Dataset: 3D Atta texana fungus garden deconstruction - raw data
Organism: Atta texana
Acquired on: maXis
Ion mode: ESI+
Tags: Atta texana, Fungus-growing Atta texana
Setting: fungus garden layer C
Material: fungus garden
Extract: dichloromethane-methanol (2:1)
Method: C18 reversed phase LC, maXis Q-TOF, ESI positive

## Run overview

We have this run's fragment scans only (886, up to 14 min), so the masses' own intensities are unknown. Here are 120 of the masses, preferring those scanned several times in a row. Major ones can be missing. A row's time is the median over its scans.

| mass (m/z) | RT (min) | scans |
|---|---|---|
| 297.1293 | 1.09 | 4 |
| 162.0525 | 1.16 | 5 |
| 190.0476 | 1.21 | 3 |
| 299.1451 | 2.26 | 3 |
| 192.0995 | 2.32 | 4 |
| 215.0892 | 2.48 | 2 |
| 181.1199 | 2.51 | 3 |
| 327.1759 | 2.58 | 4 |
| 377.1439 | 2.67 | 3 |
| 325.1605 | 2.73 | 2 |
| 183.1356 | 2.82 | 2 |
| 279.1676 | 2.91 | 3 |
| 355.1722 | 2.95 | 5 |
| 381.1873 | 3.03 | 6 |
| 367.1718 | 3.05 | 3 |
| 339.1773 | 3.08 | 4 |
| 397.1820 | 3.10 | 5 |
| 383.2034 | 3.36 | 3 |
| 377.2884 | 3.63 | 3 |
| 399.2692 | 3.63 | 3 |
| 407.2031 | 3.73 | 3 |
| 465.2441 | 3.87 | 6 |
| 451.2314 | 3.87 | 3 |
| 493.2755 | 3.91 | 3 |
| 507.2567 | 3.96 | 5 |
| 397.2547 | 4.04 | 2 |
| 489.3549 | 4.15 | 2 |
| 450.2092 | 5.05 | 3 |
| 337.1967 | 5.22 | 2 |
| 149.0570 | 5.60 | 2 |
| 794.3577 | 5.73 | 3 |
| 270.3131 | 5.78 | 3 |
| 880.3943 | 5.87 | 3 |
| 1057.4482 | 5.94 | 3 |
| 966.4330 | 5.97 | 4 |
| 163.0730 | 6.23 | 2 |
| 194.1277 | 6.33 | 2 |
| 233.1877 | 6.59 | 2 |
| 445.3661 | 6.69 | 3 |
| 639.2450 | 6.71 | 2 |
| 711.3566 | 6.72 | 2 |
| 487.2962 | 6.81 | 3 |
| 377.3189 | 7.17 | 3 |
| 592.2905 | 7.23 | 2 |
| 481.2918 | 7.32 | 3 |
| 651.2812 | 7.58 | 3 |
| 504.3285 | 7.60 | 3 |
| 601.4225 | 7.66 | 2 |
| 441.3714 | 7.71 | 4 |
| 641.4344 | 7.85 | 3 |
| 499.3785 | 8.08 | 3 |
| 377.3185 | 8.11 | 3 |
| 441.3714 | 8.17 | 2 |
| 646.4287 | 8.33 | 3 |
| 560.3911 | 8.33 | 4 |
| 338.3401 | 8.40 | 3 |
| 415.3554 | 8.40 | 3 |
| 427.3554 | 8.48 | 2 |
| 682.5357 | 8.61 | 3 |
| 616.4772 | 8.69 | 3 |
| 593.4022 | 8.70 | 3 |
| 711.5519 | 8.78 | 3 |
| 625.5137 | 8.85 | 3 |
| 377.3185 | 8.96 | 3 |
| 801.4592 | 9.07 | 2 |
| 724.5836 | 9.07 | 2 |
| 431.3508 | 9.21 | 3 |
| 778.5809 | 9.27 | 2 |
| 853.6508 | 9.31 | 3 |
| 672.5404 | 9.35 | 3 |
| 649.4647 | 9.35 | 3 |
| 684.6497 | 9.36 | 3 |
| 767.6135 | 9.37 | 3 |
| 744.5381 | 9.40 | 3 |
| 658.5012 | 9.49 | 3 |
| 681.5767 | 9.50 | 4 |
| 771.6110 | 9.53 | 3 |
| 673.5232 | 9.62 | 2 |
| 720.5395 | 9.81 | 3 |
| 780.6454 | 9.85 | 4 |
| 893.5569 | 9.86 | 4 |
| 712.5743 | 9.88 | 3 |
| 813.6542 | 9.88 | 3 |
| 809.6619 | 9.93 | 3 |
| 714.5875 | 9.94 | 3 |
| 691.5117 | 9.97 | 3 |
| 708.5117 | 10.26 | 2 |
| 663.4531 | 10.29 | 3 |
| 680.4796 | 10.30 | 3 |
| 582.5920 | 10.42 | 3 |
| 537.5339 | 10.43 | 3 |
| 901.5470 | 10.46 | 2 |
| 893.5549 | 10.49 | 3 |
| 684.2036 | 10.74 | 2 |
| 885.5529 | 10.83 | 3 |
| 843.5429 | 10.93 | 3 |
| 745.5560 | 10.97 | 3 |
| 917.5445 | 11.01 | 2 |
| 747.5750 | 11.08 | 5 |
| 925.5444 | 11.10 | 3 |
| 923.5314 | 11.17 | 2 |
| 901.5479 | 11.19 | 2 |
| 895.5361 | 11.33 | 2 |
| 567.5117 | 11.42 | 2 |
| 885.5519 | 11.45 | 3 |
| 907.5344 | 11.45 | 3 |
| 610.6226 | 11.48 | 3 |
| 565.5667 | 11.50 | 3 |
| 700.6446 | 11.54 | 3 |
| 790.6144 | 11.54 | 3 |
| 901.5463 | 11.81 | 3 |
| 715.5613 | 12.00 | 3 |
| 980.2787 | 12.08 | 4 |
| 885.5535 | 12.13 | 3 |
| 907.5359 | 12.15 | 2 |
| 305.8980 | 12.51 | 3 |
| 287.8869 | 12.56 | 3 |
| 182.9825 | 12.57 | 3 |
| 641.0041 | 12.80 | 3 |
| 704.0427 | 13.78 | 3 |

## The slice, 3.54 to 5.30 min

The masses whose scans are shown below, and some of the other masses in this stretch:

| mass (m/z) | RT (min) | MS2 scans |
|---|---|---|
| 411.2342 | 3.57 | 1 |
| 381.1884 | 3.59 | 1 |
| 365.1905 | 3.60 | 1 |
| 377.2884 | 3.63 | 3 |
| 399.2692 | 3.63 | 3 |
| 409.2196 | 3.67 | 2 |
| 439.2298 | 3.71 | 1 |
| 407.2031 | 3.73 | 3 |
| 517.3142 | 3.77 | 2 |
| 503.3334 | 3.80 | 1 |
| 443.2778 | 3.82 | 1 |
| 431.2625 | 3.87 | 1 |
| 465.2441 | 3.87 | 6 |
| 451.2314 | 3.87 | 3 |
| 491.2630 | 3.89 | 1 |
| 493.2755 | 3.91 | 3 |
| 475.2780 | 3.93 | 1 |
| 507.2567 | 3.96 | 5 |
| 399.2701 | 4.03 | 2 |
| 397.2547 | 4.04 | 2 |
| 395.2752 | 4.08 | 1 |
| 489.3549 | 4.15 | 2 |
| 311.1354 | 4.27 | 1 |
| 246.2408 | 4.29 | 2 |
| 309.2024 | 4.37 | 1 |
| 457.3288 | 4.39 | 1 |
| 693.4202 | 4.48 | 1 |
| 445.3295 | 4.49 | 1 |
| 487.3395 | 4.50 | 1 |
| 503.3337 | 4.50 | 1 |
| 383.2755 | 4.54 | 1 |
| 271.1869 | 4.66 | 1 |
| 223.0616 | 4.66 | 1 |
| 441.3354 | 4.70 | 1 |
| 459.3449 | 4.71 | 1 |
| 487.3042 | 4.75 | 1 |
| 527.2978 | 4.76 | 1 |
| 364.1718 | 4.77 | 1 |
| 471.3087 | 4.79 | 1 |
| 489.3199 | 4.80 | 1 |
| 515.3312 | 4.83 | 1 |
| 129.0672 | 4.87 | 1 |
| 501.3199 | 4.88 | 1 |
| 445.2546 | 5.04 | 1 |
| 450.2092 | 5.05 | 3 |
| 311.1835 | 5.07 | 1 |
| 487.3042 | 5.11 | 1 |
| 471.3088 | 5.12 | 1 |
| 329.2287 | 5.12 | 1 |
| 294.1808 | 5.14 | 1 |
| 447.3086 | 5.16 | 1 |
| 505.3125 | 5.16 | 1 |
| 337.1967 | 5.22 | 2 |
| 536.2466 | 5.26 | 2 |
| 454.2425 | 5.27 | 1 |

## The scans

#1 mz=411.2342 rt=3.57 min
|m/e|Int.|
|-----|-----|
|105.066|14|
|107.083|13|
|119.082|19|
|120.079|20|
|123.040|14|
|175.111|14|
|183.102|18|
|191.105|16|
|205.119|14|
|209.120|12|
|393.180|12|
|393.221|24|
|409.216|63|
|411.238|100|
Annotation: Fragments with one fitting formula: 105.066 C3H9N2O2+. No formula scored well. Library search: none.

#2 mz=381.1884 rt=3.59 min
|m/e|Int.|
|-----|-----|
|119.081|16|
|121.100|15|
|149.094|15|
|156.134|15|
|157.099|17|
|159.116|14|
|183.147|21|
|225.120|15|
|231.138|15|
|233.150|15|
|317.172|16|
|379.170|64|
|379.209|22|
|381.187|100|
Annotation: Losses from the precursor: CH2O2 + H2O to 317.172. Fragments with one fitting formula: 159.116 C12H15+, 119.081 C4H11N2O2+. No formula scored well. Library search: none.

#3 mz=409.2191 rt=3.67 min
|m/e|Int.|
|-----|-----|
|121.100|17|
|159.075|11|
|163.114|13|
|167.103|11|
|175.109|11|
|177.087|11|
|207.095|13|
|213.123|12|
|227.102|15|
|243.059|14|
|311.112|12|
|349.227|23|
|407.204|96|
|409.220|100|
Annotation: Best ion formula, uncertain: C20H34NaO7+. A better scan would help confirm this.

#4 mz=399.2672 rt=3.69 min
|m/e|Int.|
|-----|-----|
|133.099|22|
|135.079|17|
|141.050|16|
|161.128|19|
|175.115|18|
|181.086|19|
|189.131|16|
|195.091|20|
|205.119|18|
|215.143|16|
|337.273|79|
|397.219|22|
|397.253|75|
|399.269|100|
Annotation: Tentative formulas, best first: C21H39N2O3S+, score 0.27. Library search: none.

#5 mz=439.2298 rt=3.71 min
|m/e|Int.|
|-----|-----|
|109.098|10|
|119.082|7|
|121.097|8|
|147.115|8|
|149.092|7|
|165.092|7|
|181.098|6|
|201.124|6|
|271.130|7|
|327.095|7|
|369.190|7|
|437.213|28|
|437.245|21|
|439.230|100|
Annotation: Best ion formula, uncertain: C21H36NaO8+.

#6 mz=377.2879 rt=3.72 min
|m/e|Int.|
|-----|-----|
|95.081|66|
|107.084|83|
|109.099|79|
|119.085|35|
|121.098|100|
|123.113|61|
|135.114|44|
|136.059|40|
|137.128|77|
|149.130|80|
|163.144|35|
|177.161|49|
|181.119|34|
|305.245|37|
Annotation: No formula scored well. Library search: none.

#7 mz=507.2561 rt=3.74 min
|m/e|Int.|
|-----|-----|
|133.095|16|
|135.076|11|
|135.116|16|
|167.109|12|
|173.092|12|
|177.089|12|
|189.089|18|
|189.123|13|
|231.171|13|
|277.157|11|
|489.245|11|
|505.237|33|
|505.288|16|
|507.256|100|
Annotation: Best ion formula, uncertain: C27H39O9+. A better scan would help confirm this. Much of the strong signal is not assigned to this ion.

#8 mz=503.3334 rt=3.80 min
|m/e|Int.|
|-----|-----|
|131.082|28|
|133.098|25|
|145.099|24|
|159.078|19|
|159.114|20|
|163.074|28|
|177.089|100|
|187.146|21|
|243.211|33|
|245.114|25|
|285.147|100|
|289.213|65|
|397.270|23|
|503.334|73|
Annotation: Best ion formula, uncertain: C30H47O6+. A better scan would help confirm this. Much of the strong signal is not assigned to this ion.

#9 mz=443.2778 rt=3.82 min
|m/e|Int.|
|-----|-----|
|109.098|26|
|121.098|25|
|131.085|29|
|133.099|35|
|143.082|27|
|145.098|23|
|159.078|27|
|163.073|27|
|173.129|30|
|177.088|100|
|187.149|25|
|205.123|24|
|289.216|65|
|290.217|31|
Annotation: Best ion formula, uncertain: C27H39O5+. A better scan would help confirm this. Much of the strong signal is not assigned to this ion.

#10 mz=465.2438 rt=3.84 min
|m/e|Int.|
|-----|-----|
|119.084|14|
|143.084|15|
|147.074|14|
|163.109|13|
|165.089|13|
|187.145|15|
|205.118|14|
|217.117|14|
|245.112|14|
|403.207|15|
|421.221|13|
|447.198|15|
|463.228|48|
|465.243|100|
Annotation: Best ion formula, uncertain: C23H38NaO8+. A better scan would help confirm this.

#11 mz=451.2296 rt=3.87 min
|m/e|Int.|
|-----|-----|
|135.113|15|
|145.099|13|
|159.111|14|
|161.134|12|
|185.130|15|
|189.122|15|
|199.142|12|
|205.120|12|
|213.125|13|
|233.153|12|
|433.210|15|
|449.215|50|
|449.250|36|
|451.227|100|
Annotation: Best ion formula, uncertain: C22H36NaO8+.

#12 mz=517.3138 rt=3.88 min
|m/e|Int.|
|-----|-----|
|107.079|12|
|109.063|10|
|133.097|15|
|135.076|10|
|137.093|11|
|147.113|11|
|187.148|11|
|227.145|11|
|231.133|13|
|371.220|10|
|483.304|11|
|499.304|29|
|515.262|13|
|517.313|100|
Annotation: Best ion formula, uncertain: C30H45O7+. A better scan would help confirm this.

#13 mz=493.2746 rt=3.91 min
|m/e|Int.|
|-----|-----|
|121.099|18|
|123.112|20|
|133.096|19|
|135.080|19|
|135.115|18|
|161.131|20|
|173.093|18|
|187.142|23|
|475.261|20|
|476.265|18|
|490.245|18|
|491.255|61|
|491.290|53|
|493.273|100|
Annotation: Fragments with one fitting formula: 133.096 C5H13N2O2+. No formula scored well. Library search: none.

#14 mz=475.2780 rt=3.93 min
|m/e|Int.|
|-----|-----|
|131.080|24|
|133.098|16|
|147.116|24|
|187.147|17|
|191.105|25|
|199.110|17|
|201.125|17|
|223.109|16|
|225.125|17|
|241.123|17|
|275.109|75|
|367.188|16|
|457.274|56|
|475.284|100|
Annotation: Fragments with one fitting formula: 147.116 C11H15+. No formula scored well. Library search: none.

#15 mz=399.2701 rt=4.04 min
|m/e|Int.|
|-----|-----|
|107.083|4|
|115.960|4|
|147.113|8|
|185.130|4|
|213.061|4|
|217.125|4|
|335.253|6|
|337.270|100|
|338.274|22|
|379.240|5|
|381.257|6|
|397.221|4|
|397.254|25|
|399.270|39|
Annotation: Best ion formula, uncertain: C20H40NaO6+. A better scan would help confirm this.
Fragment ions: 399.270 = precursor | 337.270 = C19H38NaO3+ (CH2O3 lost)

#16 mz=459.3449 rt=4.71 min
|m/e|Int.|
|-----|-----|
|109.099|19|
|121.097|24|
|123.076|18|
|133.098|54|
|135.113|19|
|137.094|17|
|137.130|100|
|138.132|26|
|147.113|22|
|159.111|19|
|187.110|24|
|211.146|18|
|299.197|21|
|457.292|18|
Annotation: Composition C29H47O4+; not identified further. A better scan would help confirm this. Much of the strong signal is not assigned to this ion.

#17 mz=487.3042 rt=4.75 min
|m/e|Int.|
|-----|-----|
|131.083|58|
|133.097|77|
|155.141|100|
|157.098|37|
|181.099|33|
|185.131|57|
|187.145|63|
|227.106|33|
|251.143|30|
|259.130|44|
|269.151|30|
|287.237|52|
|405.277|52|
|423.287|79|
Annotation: Best ion formula, uncertain: C29H43O6+. A better scan would help confirm this. Much of the strong signal is not assigned to this ion.

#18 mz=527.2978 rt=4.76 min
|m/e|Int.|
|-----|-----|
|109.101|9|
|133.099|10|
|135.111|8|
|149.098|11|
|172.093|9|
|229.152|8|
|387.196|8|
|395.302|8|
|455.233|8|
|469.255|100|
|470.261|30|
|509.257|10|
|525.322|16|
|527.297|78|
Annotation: Best ion formula, uncertain: C29H44NaO7+.
Fragment ions: 527.297 = precursor | 469.255 = C26H38NaO6+ (C3H6O lost) | 109.101 = C8H13+

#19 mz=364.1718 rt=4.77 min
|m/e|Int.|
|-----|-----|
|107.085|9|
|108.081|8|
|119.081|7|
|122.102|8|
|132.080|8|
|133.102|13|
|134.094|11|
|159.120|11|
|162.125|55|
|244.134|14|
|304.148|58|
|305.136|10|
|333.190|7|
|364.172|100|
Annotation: Best ion formula, uncertain: C17H27NNaO6+. A better scan would help confirm this.
Fragment ions: 364.172 = precursor | 305.136 = C15H22NaO5+ (C2H5NO lost) | 244.134 = C15H18NO2+ | 162.125 = C9H17NNa+ | 134.094 = C7H13NNa+ | 132.080 = C9H10N+ | 108.081 = C7H10N+ | 107.085 = C8H11+

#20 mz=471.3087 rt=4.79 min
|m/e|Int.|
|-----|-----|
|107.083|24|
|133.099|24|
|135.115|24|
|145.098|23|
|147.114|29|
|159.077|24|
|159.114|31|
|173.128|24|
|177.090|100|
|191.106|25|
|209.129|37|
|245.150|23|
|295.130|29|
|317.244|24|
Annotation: Best ion formula, uncertain: C29H43O5+. A better scan would help confirm this. Much of the strong signal is not assigned to this ion.

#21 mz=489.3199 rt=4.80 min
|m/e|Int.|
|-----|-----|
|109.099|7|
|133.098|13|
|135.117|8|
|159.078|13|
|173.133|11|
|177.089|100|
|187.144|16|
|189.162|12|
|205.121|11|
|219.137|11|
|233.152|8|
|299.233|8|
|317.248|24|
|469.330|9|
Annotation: Best ion formula, uncertain: C29H45O6+. A better scan would help confirm this. Much of the strong signal is not assigned to this ion.

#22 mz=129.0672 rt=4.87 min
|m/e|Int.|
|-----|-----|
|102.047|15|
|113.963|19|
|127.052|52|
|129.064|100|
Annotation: Best ion formula, uncertain: C8H10Na+.

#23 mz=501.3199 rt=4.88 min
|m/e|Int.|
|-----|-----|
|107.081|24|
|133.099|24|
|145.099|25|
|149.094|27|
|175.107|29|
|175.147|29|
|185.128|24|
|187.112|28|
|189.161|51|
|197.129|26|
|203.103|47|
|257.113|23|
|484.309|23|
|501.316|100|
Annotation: Best ion formula, uncertain: C28H46NaO6+. A better scan would help confirm this.
Fragment ions: 203.103 = C11H16NaO2+ | 187.112 = C13H15O+ | 149.094 = C8H14NaO+

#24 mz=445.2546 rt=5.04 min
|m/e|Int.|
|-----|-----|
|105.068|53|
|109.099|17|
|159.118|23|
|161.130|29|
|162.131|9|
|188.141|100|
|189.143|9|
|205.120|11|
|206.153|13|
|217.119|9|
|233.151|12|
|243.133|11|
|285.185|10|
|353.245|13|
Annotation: No formula scored well. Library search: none.

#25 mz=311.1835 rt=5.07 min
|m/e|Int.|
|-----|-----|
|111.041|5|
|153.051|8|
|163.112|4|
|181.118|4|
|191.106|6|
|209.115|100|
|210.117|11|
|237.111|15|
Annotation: Best ion formula, uncertain: C17H27O5+. A better scan would help confirm this. Much of the strong signal is not assigned to this ion.

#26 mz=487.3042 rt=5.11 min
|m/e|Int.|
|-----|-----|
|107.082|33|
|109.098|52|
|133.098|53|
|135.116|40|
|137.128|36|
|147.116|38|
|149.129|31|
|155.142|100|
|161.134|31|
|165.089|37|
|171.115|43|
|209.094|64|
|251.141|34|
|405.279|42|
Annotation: Best ion formula, uncertain: C29H43O6+. A better scan would help confirm this. Much of the strong signal is not assigned to this ion.

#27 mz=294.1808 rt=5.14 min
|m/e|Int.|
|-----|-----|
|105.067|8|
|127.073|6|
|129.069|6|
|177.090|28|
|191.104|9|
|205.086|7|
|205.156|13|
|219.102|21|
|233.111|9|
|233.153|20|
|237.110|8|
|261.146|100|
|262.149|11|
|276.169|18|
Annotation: Losses from the precursor: H2O to 276.169. Tentative formulas, best first: C15H24N3O3+, score 0.93. If right, neutral C15H23N3O3, [M+H]+. Under C15H24N3O3+: assigned ions: 276.169 C15H22N3O2+, 219.102 C13H15O3+, 205.086 C12H13O3+. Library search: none.

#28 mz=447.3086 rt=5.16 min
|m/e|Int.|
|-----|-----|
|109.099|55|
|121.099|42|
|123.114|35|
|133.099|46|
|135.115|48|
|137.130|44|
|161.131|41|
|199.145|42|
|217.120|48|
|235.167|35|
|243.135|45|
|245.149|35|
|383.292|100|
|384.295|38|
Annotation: Best ion formula, uncertain: C27H43O5+. A better scan would help confirm this. Much of the strong signal is not assigned to this ion.

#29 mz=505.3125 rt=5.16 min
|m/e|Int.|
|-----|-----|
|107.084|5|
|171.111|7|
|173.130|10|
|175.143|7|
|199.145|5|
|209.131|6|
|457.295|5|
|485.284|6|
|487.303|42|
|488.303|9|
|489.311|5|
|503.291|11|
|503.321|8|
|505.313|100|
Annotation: Best ion formula, uncertain: C27H46NaO7+.

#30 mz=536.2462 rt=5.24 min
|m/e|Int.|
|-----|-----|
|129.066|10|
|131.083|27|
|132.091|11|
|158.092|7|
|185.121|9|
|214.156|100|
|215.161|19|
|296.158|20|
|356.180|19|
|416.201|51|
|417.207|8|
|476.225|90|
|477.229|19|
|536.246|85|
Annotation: Losses from the precursor: C2H4O2 to 476.225. Fragments with one fitting formula: 158.092 C6H12N3O2+. No formula scored well. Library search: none.

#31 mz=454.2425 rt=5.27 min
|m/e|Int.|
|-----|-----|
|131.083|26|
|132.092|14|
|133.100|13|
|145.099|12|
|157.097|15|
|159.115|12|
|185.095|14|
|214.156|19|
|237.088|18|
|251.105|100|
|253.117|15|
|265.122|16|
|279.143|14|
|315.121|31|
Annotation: Fragments with one fitting formula: 157.097 C7H13N2O2+. No formula scored well. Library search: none.

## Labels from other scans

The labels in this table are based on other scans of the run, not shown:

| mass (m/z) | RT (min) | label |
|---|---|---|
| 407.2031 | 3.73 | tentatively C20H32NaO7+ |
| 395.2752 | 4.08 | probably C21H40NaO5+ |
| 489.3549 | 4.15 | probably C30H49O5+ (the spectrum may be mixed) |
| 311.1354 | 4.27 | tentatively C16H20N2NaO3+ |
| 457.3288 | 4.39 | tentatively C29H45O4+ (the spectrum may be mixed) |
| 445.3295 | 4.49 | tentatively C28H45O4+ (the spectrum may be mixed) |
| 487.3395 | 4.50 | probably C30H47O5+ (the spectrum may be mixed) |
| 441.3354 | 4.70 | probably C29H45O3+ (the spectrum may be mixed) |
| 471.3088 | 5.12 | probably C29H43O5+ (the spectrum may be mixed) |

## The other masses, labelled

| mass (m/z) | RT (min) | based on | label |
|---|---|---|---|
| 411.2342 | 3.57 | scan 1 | not assigned |
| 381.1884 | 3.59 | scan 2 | not assigned |
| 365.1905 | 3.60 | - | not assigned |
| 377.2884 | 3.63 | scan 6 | not assigned |
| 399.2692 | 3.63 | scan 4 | not assigned |
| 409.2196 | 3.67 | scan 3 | tentatively C20H34NaO7+ |
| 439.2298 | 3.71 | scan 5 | tentatively C21H36NaO8+ |
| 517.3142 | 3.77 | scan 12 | tentatively C30H45O7+ |
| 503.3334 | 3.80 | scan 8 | tentatively C30H47O6+ (the spectrum may be mixed) |
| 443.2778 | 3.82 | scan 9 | tentatively C27H39O5+ (the spectrum may be mixed) |
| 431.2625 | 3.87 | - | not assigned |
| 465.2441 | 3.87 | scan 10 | tentatively C23H38NaO8+ |
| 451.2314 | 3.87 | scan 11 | tentatively C22H36NaO8+ |
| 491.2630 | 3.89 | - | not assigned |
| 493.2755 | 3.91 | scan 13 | not assigned |
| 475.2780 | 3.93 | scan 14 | not assigned |
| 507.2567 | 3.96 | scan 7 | tentatively C27H39O9+ (the spectrum may be mixed) |
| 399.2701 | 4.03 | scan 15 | tentatively C20H40NaO6+ |
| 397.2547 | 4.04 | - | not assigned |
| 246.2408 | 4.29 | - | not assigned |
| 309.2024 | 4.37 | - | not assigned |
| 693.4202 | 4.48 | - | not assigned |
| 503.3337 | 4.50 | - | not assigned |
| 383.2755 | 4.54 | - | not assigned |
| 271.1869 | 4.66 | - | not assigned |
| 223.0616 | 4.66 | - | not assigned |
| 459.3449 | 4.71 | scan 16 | probably C29H47O4+ (the spectrum may be mixed) |
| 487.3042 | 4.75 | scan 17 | tentatively C29H43O6+ (the spectrum may be mixed) |
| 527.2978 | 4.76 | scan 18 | tentatively C29H44NaO7+ |
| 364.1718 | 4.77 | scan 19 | tentatively C17H27NNaO6+ |
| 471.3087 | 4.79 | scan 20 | tentatively C29H43O5+ (the spectrum may be mixed) |
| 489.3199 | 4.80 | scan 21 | tentatively C29H45O6+ (the spectrum may be mixed) |
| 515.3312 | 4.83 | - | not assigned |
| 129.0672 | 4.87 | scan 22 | tentatively C8H10Na+ |
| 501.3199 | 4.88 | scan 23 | tentatively C28H46NaO6+ |
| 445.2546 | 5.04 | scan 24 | not assigned |
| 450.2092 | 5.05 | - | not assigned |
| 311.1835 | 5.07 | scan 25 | tentatively C17H27O5+ (the spectrum may be mixed) |
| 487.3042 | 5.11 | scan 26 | tentatively C29H43O6+ (the spectrum may be mixed) |
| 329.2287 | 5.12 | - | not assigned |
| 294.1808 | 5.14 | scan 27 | not assigned |
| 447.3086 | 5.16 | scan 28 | tentatively C27H43O5+ (the spectrum may be mixed) |
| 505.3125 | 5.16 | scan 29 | tentatively C27H46NaO7+ |
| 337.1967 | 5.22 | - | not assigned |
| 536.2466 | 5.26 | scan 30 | not assigned |
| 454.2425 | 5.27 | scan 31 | not assigned |